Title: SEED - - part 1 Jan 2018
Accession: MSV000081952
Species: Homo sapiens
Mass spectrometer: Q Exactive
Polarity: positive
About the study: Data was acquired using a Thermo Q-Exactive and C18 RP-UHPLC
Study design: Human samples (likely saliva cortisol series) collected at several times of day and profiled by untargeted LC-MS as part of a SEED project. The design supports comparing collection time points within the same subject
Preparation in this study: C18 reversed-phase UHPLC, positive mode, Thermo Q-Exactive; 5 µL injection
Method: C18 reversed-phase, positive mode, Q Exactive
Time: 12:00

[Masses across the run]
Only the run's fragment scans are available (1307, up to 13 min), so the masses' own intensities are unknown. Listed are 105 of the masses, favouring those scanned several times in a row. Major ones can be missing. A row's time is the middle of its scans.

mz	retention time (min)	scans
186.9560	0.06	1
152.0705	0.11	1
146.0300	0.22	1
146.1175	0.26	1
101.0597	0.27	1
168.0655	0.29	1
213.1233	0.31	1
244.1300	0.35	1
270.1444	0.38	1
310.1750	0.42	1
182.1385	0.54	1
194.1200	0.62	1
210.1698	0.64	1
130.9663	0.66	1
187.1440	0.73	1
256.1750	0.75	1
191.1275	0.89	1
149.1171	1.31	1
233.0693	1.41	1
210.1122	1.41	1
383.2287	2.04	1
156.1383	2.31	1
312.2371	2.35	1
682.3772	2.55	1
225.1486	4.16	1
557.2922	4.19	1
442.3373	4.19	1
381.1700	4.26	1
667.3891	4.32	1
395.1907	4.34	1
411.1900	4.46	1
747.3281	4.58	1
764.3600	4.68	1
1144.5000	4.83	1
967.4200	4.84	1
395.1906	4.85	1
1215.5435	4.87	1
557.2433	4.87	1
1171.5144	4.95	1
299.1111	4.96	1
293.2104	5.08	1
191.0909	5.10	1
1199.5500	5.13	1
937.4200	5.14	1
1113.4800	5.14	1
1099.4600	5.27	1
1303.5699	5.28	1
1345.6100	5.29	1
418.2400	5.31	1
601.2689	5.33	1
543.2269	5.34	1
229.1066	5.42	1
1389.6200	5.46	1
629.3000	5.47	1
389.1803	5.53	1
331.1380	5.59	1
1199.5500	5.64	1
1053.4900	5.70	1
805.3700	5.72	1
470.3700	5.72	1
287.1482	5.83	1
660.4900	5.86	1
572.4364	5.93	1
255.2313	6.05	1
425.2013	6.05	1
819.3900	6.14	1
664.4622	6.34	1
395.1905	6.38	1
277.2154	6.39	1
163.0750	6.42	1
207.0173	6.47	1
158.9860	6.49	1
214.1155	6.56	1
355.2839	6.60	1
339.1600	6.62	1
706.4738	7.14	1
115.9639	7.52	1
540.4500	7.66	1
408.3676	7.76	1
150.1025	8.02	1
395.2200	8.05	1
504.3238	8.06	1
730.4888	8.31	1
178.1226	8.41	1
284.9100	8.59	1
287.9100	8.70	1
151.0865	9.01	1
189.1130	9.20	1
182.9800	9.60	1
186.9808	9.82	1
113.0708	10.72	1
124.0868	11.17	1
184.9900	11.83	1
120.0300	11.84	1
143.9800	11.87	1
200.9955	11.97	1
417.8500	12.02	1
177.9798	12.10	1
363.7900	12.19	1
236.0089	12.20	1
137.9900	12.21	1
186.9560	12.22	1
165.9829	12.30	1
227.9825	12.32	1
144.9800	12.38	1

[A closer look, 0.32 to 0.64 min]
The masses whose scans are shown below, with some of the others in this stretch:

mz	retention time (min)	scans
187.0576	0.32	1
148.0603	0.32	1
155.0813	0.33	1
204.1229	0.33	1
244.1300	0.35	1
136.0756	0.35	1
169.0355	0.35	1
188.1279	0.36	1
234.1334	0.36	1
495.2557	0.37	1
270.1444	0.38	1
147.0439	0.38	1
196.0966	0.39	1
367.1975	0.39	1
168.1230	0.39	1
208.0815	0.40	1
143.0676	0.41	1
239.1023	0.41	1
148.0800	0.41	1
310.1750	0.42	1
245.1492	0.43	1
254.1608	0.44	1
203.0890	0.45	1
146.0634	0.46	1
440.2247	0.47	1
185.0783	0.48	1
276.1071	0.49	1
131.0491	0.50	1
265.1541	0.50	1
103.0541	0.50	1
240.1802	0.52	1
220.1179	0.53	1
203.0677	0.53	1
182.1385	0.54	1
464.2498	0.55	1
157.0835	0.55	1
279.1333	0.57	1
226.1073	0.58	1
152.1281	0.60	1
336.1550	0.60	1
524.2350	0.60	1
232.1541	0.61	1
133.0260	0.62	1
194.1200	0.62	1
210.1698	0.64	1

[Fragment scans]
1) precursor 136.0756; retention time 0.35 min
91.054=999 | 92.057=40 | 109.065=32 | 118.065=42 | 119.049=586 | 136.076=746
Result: The ion is C8H10NO+. May be an in-source fragment.
Fragment ions: 136.076: C8H10NO+ (precursor); 119.049: C8H7O+ (loss of NH3); 118.065: C8H8N+ (loss of H2O); 91.054: C7H7+ (loss of CH3NO)

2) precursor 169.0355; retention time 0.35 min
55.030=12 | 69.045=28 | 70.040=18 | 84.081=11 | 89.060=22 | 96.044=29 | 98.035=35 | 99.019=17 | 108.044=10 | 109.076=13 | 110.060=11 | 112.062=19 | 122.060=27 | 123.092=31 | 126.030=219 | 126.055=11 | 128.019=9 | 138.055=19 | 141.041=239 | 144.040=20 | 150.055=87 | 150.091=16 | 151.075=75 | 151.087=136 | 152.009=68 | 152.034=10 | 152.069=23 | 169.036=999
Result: C5H5N4O3+; most likely C5H4N4O3 as [M+H]+. No structure assigned. This scan alone may not settle the call.
Fragment ions: 169.036: C5H5N4O3+ (precursor); 141.041: C4H5N4O2+ (loss of CO); 126.030: C4H4N3O2+ (loss of HNCO); 99.019: C3H3N2O2+ (loss of C2H2N2O); 98.035: C3H4N3O+ (loss of C2HNO2); 69.045: C3H5N2+ (loss of C2N2O3); 55.030: C2H3N2+
Chance of each structure for C5H4N4O3 [M+H]+: Uric acid, O=c1[nH]c(=O)c2[nH]c(O)nc2[nH]1: 0.21; 2,4-dihydro-1H-pyrazolo[4,3-d]pyrimidine-3,5,7-trione, O=c1[nH]c(=O)c2[nH][nH]c(=O)c2[nH]1: 0.03; something else: 0.76

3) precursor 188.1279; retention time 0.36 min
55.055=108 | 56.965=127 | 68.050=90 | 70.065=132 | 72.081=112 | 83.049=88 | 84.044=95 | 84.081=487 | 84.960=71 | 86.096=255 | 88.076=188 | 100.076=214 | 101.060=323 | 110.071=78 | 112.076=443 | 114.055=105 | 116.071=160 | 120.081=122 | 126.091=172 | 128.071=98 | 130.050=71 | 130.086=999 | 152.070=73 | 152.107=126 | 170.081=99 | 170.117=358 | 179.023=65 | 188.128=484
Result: The ion is C9H18NO3+.
Fragment ions: 188.128: C9H18NO3+ (precursor); 170.117: C9H16NO2+ (loss of H2O); 152.107: C9H14NO+ (loss of 2 H2O); 130.086: C6H12NO2+ (loss of C3H6O); 130.050: C5H8NO3+ (loss of C4H10); 128.071: C6H10NO2+ (loss of C3H8O); 126.091: C7H12NO+ (loss of C2H6O2); 120.081: C8H10N+; 116.071: C5H10NO2+ (loss of C4H8O); 114.055: C5H8NO2+ (loss of C4H10O); 112.076: C6H10NO+ (loss of C3H8O2); 101.060: C5H9O2+ (loss of C4H9NO); 100.076: C5H10NO+ (loss of C4H8O2); 88.076: C4H10NO+; 86.096: C5H12N+; 84.081: C5H10N+; 84.044: C4H6NO+; 83.049: C5H7O+; 72.081: C4H10N+; 70.065: C4H8N+; 68.050: C4H6N+; 55.055: C4H7+

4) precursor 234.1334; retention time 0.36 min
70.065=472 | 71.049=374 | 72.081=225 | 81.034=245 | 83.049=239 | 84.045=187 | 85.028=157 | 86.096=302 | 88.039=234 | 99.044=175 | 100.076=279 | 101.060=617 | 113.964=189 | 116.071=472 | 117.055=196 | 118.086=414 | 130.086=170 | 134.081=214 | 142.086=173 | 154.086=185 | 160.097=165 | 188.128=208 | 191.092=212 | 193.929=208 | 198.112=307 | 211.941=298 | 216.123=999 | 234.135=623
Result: C10H20NO5+; most likely C10H19NO5 as [M+H]+. No structure assigned.
Fragment ions: 234.135: C10H20NO5+ (precursor); 216.123: C10H18NO4+ (loss of H2O); 198.112: C10H16NO3+ (loss of 2 H2O); 188.128: C9H18NO3+ (loss of CH2O2); 160.097: C7H14NO3+ (loss of C3H6O2); 154.086: C8H12NO2+; 142.086: C7H12NO2+ (loss of C3H8O3); 134.081: C5H12NO3+; 130.086: C6H12NO2+; 118.086: C5H12NO2+; 117.055: C5H9O3+; 116.071: C5H10NO2+; 101.060: C5H9O2+; 100.076: C5H10NO+; 99.044: C5H7O2+; 88.039: C3H6NO2+; 86.096: C5H12N+; 85.028: C4H5O2+; 84.045: C4H6NO+; 83.049: C5H7O+; 81.034: C5H5O+; 72.081: C4H10N+; 71.049: C4H7O+; 70.065: C4H8N+

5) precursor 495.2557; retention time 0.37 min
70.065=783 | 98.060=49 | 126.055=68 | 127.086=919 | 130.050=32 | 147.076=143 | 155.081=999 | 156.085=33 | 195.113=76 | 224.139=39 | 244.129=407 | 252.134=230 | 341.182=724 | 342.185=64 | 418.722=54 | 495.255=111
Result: C22H35N6O7+; most likely C22H34N6O7 as [M+H]+. No structure assigned. Class: Polypeptides.
Fragment ions: 495.255: C22H35N6O7+ (precursor); 341.182: C15H25N4O5+; 252.134: C12H18N3O3+; 244.129: C10H18N3O4+; 195.113: C10H15N2O2+; 155.081: C7H11N2O2+; 147.076: C5H11N2O3+; 127.086: C6H11N2O+; 126.055: C6H8NO2+; 98.060: C5H8NO+; 70.065: C4H8N+
Chance of each structure for C22H34N6O7 [M+H]+: NCC(=O)N1CCCC1C(=O)N1CCCC1C(=O)N1CCCC1C(=O)NC(CCC(N)=O)C(=O)O (in silico): 0.23; something else: 0.77

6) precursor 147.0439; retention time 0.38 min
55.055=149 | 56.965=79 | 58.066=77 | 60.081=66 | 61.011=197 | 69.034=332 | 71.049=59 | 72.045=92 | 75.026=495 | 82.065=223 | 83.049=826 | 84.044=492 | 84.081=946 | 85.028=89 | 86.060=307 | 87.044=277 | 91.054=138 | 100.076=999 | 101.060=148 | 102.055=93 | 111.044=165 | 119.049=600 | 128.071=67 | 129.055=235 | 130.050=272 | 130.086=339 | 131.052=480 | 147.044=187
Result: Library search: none. No formula scored well. Neutral losses: CO to 119.049. Fragments with one fitting formula: 91.054 C7H7+, 86.060 C4H8NO+, 84.081 C5H10N+, 84.044 C4H6NO+, 83.049 C5H7O+, 82.065 C5H8N+, 72.045 C3H6NO+, 71.049 C4H7O+, 69.034 C4H5O+, 58.066 C3H8N+, 55.055 C4H7+. Commonly read as 84.081 (lysine or pipecolate immonium), 84.044 (glutamate or glutamine fragment), though other structures fit.

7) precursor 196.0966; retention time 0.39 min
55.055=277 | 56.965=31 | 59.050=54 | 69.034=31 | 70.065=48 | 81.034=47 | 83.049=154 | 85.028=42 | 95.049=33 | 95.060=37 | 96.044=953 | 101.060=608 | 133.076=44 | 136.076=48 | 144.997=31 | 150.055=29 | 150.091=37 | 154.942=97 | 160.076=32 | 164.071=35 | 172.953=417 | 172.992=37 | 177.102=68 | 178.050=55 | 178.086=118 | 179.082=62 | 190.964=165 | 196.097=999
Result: The ion is C10H14NO3+.
Fragment ions: 196.097: C10H14NO3+ (precursor); 178.086: C10H12NO2+ (loss of H2O); 136.076: C8H10NO+ (loss of C2H4O2); 101.060: C5H9O2+ (loss of C5H5NO); 96.044: C5H6NO+; 85.028: C4H5O2+; 83.049: C5H7O+; 81.034: C5H5O+; 70.065: C4H8N+; 59.050: C3H7O+; 55.055: C4H7+

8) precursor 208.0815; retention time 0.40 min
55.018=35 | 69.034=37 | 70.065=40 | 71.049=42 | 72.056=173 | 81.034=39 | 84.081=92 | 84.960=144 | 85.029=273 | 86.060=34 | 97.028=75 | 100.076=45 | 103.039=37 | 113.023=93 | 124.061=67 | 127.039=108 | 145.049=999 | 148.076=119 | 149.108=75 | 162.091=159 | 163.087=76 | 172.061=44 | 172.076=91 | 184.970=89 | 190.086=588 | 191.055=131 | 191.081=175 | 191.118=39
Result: Tentative composition C7H14NO6+.
Fragment ions: 191.055: C7H11O6+ (loss of NH3); 172.061: C7H10NO4+ (loss of 2 H2O); 145.049: C6H9O4+ (loss of CH5NO2); 127.039: C6H7O3+; 113.023: C5H5O3+; 97.028: C5H5O2+; 85.029: C4H5O2+; 71.049: C4H7O+

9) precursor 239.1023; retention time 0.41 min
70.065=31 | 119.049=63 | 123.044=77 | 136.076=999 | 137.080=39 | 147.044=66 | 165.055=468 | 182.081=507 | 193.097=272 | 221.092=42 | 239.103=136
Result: Neutral formula C11H14N2O4 ([M+H]+); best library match Gly-Tyr, SMILES NCC(=O)NC(Cc1ccc(O)cc1)C(=O)O. Regioisomers cannot be ruled out by MS2. (Organic acids and derivatives / Carboxylic acids and derivatives).
Fragment ions: 239.103: C11H15N2O4+ (precursor); 193.097: C10H13N2O2+ (loss of CH2O2); 182.081: C9H12NO3+ from *NC(Cc1ccc(O)cc1)C(=O)O; 165.055: C9H9O3+ from *C(Cc1ccc(O)cc1)C(=O)O; 147.044: C9H7O2+ (loss of C2H8N2O2); 136.076: C8H10NO+ tyrosine immonium; 123.044: C7H7O2+; 119.049: C8H7O+

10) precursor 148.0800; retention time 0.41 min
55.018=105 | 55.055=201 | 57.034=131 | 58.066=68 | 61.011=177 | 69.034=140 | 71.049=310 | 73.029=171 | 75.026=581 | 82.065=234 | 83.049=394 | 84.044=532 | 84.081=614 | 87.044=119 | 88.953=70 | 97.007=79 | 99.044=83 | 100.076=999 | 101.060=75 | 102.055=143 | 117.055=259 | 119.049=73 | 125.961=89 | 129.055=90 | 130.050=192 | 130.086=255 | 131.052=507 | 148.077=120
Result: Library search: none. No formula scored well. Neutral losses: NH3 to 131.052, CH4S to 100.076. Fragments with one fitting formula: 84.081 C5H10N+, 71.049 C4H7O+, 58.066 C3H8N+, 57.034 C3H5O+, 55.055 C4H7+. Commonly read as 84.081 (lysine or pipecolate immonium), though other structures fit.

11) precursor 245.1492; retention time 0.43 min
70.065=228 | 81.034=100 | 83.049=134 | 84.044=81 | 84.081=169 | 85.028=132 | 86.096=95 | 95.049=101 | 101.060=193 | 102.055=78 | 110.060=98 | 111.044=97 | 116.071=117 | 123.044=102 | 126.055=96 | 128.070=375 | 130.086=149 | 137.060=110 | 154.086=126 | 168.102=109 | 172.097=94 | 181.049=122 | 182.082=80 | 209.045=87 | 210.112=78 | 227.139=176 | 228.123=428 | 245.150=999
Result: The ion is C11H21N2O4+.
Fragment ions: 245.150: C11H21N2O4+ (precursor); 228.123: C11H18NO4+ (loss of NH3); 227.139: C11H19N2O3+ (loss of H2O); 210.112: C11H16NO3+ (loss of H2O + NH3); 182.082: C9H12NO3+; 172.097: C8H14NO3+ (loss of C3H7NO); 168.102: C9H14NO2+ (loss of C2H7NO2); 154.086: C8H12NO2+ (loss of C3H9NO2); 137.060: C8H9O2+; 130.086: C6H12NO2+; 128.070: C6H10NO2+; 126.055: C6H8NO2+; 123.044: C7H7O2+; 116.071: C5H10NO2+; 111.044: C6H7O2+; 110.060: C6H8NO+; 102.055: C4H8NO2+; 101.060: C5H9O2+; 95.049: C6H7O+; 86.096: C5H12N+; 85.028: C4H5O2+; 84.081: C5H10N+; 84.044: C4H6NO+; 83.049: C5H7O+; 81.034: C5H5O+; 70.065: C4H8N+

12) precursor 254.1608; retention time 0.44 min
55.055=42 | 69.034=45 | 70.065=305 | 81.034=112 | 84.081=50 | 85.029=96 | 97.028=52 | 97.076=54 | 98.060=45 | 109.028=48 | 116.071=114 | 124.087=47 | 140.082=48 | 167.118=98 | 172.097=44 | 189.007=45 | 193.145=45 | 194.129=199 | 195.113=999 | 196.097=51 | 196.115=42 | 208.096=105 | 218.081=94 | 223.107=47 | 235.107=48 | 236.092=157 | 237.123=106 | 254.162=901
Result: C11H20N5O2+; most likely C11H19N5O2 as [M+H]+. No structure assigned. Class: Carboxylic acids and derivatives.
Fragment ions: 254.162: C11H20N5O2+ (precursor); 208.096: C9H12N4O2+•; 195.113: C10H15N2O2+ (loss of CH5N3); 194.129: C10H16N3O+ (loss of CH4N2O); 193.145: C10H17N4+ (loss of CH3NO2); 167.118: C9H15N2O+ (loss of C2H5N3O); 140.082: C6H10N3O+; 124.087: C6H10N3+; 116.071: C5H10NO2+; 109.028: C6H5O2+; 98.060: C5H8NO+; 97.076: C5H9N2+; 97.028: C5H5O2+; 85.029: C4H5O2+; 84.081: C5H10N+; 81.034: C5H5O+; 70.065: C4H8N+; 69.034: C4H5O+; 55.055: C4H7+
Chance of each structure for C11H19N5O2 [M+H]+: Verpacamide A, NC(N)=NCCCC1NC(=O)C2CCCN2C1=O: 0.49; something else: 0.51

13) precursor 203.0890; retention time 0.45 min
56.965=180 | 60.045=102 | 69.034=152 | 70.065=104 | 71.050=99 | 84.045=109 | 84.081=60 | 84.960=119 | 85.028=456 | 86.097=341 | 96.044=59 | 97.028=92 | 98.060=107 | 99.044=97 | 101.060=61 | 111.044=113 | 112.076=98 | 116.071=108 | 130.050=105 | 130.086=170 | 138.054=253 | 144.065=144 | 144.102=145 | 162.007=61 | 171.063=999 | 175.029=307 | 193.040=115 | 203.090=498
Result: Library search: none. No formula scored well. Neutral losses: CH4O to 171.063. Fragments with one fitting formula: 144.065 C6H10NO3+, 130.086 C6H12NO2+, 130.050 C5H8NO3+, 112.076 C6H10NO+, 84.081 C5H10N+, 84.045 C4H6NO+, 70.065 C4H8N+, 60.045 C2H6NO+.

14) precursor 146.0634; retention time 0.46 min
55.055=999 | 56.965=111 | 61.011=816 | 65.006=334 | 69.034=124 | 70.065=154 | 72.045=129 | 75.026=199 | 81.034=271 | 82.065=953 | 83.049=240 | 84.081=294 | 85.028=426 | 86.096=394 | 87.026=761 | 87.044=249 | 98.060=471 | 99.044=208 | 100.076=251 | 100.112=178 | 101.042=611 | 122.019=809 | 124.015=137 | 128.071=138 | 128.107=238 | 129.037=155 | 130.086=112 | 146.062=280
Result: C6H12NOS+; most likely C6H11NOS as [M+H]+. No structure assigned.
Fragment ions: 146.062: C6H12NOS+ (precursor); 129.037: C6H9OS+ (loss of NH3); 101.042: C5H9S+ (loss of CH3NO); 100.076: C5H10NO+ (loss of CH2S); 98.060: C5H8NO+ (loss of CH4S); 87.026: C4H7S+ (loss of C2H5NO); 86.096: C5H12N+ (loss of COS); 84.081: C5H10N+ (loss of CH2OS); 83.049: C5H7O+ (loss of CH5NS); 82.065: C5H8N+ (loss of CH4OS); 81.034: C5H5O+; 75.026: C3H7S+ (loss of C3H5NO); 72.045: C3H6NO+ (loss of C3H6S); 70.065: C4H8N+ (loss of C2H4OS); 69.034: C4H5O+ (loss of C2H7NS); 65.006: CH5OS+ (loss of C5H7N); 61.011: C2H5S+ (loss of C4H7NO); 55.055: C4H7+ (loss of C2H5NOS)
Chance of each structure for C6H11NOS [M+H]+: 5-methylsulfinylpentyl nitrile, C[S+]([O-])CCCCC#N: 0.46; something else: 0.54

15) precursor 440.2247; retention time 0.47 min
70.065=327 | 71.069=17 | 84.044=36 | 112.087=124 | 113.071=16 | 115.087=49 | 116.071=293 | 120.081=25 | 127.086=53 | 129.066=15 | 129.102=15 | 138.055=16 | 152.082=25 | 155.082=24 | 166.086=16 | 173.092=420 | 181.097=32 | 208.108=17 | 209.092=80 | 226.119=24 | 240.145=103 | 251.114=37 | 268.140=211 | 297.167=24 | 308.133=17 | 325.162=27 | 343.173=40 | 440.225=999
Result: C18H30N7O6+; most likely C18H29N7O6 as [M+H]+. No structure assigned. Class: Polypeptides.
Fragment ions: 440.225: C18H30N7O6+ (precursor); 343.173: C13H23N6O5+ (loss of C5H7NO); 325.162: C13H21N6O4+; 297.167: C12H21N6O3+; 268.140: C11H18N5O3+; 251.114: C11H15N4O3+; 226.119: C10H16N3O3+; 209.092: C10H13N2O3+; 181.097: C9H13N2O2+; 173.092: C7H13N2O3+; 155.082: C7H11N2O2+; 152.082: C7H10N3O+; 127.086: C6H11N2O+; 120.081: C8H10N+; 116.071: C5H10NO2+; 115.087: C5H11N2O+; 112.087: C5H10N3+; 84.044: C4H6NO+; 70.065: C4H8N+
Chance of each structure for C18H29N7O6 [M+H]+: N=C(N)NCCCC(NC(=O)C1CCC(=O)N1)C(=O)NCC(=O)N1CCCC1C(=O)O (in silico): 0.21; something else: 0.79

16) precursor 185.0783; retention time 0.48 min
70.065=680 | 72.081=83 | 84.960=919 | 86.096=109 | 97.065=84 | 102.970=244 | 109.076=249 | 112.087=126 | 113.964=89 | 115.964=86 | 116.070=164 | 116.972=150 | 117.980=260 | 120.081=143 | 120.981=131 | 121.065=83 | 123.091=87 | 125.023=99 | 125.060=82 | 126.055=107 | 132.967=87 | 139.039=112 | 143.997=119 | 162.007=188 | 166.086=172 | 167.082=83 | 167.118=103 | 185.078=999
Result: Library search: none. No formula scored well. Fragments with one fitting formula: 139.039 C7H7O3+, 125.023 C6H5O3+, 120.081 C8H10N+, 116.070 C5H10NO2+, 112.087 C5H10N3+, 109.076 C6H9N2+. Commonly read as 120.081 (phenylalanine immonium), though other structures fit.

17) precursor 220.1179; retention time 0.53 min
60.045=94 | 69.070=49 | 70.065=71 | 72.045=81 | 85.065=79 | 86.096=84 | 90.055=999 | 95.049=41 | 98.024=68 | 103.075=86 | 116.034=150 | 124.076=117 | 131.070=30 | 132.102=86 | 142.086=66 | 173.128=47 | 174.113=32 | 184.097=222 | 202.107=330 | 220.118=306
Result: C9H17NO5, seen as [M+H]+. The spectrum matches pantothenic acid, CC(C)(CO)C(O)C(=O)NCCC(=O)O (MSI level 2). Belongs to Organooxygen compounds.
Fragment ions: 220.118: C9H18NO5+ (precursor); 202.107: C9H16NO4+ (loss of H2O); 184.097: C9H14NO3+ (loss of 2 H2O); 174.113: C8H16NO3+ (loss of CH2O2); 142.086: C7H12NO2+ (loss of C2H6O3); 131.070: C6H11O3+ from *C(=O)C(O)C(C)(C)CO; 124.076: C7H10NO+; 116.034: C4H6NO3+ from *C(=O)NCCC(=O)O; 103.075: C5H11O2+ from *C(O)C(C)(C)CO; 98.024: C4H4NO2+; 95.049: C6H7O+; 90.055: C3H8NO2+; 86.096: C5H12N+; 85.065: C5H9O+; 72.045: C3H6NO+; 69.070: C5H9+

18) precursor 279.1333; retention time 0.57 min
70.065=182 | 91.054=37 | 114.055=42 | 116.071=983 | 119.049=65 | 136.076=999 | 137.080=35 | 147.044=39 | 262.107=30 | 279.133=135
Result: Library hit: tyrosyl-proline; C14H18N2O4; [M+H]+; NC(Cc1ccc(O)cc1)C(=O)N1CCCC1C(=O)O. (Organic acids and derivatives / Carboxylic acids and derivatives).
Fragment ions: 279.133: C14H19N2O4+ (precursor); 262.107: C14H16NO4+ (loss of NH3); 147.044: C9H7O2+; 136.076: C8H10NO+ tyrosine immonium; 119.049: C8H7O+; 116.071: C5H10NO2+ from *N1CCCC1C(=O)O; 114.055: C5H8NO2+ from *N1CCCC1C(=O)O; 91.054: C7H7+ benzyl/tropylium; 70.065: C4H8N+ pyrrolinium (proline/pyrrolidine immonium)

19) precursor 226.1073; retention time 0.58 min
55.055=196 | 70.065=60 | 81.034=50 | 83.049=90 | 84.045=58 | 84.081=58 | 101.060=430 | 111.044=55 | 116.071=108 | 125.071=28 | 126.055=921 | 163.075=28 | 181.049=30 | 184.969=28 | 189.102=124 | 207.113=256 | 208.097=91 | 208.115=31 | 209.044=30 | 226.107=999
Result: C11H16NO4+; most likely C11H15NO4 as [M+H]+. No structure assigned.
Fragment ions: 226.107: C11H16NO4+ (precursor); 208.097: C11H14NO3+ (loss of H2O); 126.055: C6H8NO2+; 116.071: C5H10NO2+; 111.044: C6H7O2+; 101.060: C5H9O2+; 84.081: C5H10N+; 84.045: C4H6NO+; 83.049: C5H7O+; 81.034: C5H5O+; 70.065: C4H8N+; 55.055: C4H7+
Chance of each structure for C11H15NO4 [M+H]+: 5-(3-hydroxy-2-methyl-4-oxo-1-pyridinyl)pentanoic acid, Cc1c(O)c(=O)ccn1CCCCC(=O)O: 0.17; Cc1cc(O)cc(=O)n1CCCCC(=O)O (in silico): 0.06; something else: 0.77

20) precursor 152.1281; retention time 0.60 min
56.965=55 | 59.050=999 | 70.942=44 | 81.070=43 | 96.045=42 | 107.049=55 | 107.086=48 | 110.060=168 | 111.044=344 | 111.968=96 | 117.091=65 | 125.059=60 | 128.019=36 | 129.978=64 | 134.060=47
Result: C6H18NO3+; most likely C6H14O3 as [M+NH4]+. No structure assigned. Class: Organooxygen compounds.
Fragment ions: 117.091: C6H13O2+ (loss of H2O + NH3); 81.070: C6H9+; 59.050: C3H7O+

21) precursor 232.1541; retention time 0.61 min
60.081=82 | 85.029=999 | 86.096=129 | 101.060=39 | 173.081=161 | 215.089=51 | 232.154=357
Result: CAR 4:0, C11H21NO4, [M+H]+; acylcarnitine by its class-specific fragments. Branching and the place of the chain on the backbone are not determined.
Fragment ions: 232.154: C11H22NO4+ (precursor); 173.081: C8H13O4+ (loss of C3H9N); 86.096: C5H12N+; 85.029: C4H5O2+; 60.081: C3H10N+

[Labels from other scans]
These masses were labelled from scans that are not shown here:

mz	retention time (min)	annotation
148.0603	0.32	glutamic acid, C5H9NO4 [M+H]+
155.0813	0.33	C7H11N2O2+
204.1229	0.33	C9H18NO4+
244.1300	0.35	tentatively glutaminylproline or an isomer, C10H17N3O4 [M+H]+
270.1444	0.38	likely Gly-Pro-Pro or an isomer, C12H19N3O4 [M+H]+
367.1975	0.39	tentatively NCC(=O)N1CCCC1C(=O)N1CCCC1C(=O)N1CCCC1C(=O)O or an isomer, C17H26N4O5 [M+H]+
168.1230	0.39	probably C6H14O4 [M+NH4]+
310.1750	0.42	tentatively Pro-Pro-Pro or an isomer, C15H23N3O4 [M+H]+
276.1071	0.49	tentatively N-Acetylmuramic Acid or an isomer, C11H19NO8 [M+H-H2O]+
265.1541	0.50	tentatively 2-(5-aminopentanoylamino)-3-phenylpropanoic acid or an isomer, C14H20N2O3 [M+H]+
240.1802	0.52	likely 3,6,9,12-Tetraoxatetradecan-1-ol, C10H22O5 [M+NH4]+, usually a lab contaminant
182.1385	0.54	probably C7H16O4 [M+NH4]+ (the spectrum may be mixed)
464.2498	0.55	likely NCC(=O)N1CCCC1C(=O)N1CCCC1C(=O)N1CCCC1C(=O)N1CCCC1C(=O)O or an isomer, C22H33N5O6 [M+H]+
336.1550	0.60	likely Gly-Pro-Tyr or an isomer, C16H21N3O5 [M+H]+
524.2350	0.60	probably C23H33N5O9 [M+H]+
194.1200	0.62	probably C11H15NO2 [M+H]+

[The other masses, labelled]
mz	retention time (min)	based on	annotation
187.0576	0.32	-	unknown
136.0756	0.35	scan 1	C8H10NO+
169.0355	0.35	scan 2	probably C5H4N4O3 [M+H]+
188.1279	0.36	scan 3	C9H18NO3+
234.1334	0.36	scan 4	probably C10H19NO5 [M+H]+
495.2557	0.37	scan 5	probably C22H34N6O7 [M+H]+
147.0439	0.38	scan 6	unknown
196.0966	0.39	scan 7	C10H14NO3+
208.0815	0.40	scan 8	tentatively C7H14NO6+
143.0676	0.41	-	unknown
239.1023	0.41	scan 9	putatively Gly-Tyr, C11H14N2O4 [M+H]+
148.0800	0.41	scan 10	unknown
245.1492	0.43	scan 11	C11H21N2O4+
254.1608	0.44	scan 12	probably C11H19N5O2 [M+H]+
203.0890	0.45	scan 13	unknown
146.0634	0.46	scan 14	probably C6H11NOS [M+H]+
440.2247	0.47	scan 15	probably C18H29N7O6 [M+H]+
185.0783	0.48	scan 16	unknown
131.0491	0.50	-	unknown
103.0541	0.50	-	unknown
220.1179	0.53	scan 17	putatively pantothenic acid, C9H17NO5 [M+H]+
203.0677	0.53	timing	probably [M+K]+ of the molecule that gives 182.1385 (C7H16O4)
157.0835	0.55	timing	probably [M+Na]+ of the molecule that gives 152.1281 (C6H14O3)
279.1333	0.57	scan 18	putatively tyrosyl-proline, C14H18N2O4 [M+H]+
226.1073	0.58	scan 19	probably C11H15NO4 [M+H]+
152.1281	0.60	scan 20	probably C6H14O3 [M+NH4]+
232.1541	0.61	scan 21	CAR 4:0, C11H21NO4 [M+H]+
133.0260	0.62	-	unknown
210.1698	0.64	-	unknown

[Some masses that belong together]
- At 0.54 min, 2 masses probably come from one molecule, C7H16O4: 182.1385 [M+NH4]+ and 203.0677 [M+K]+.
- At 0.60 min, 2 masses probably come from one molecule, C6H14O3: 152.1281 [M+NH4]+ and 157.0835 [M+Na]+.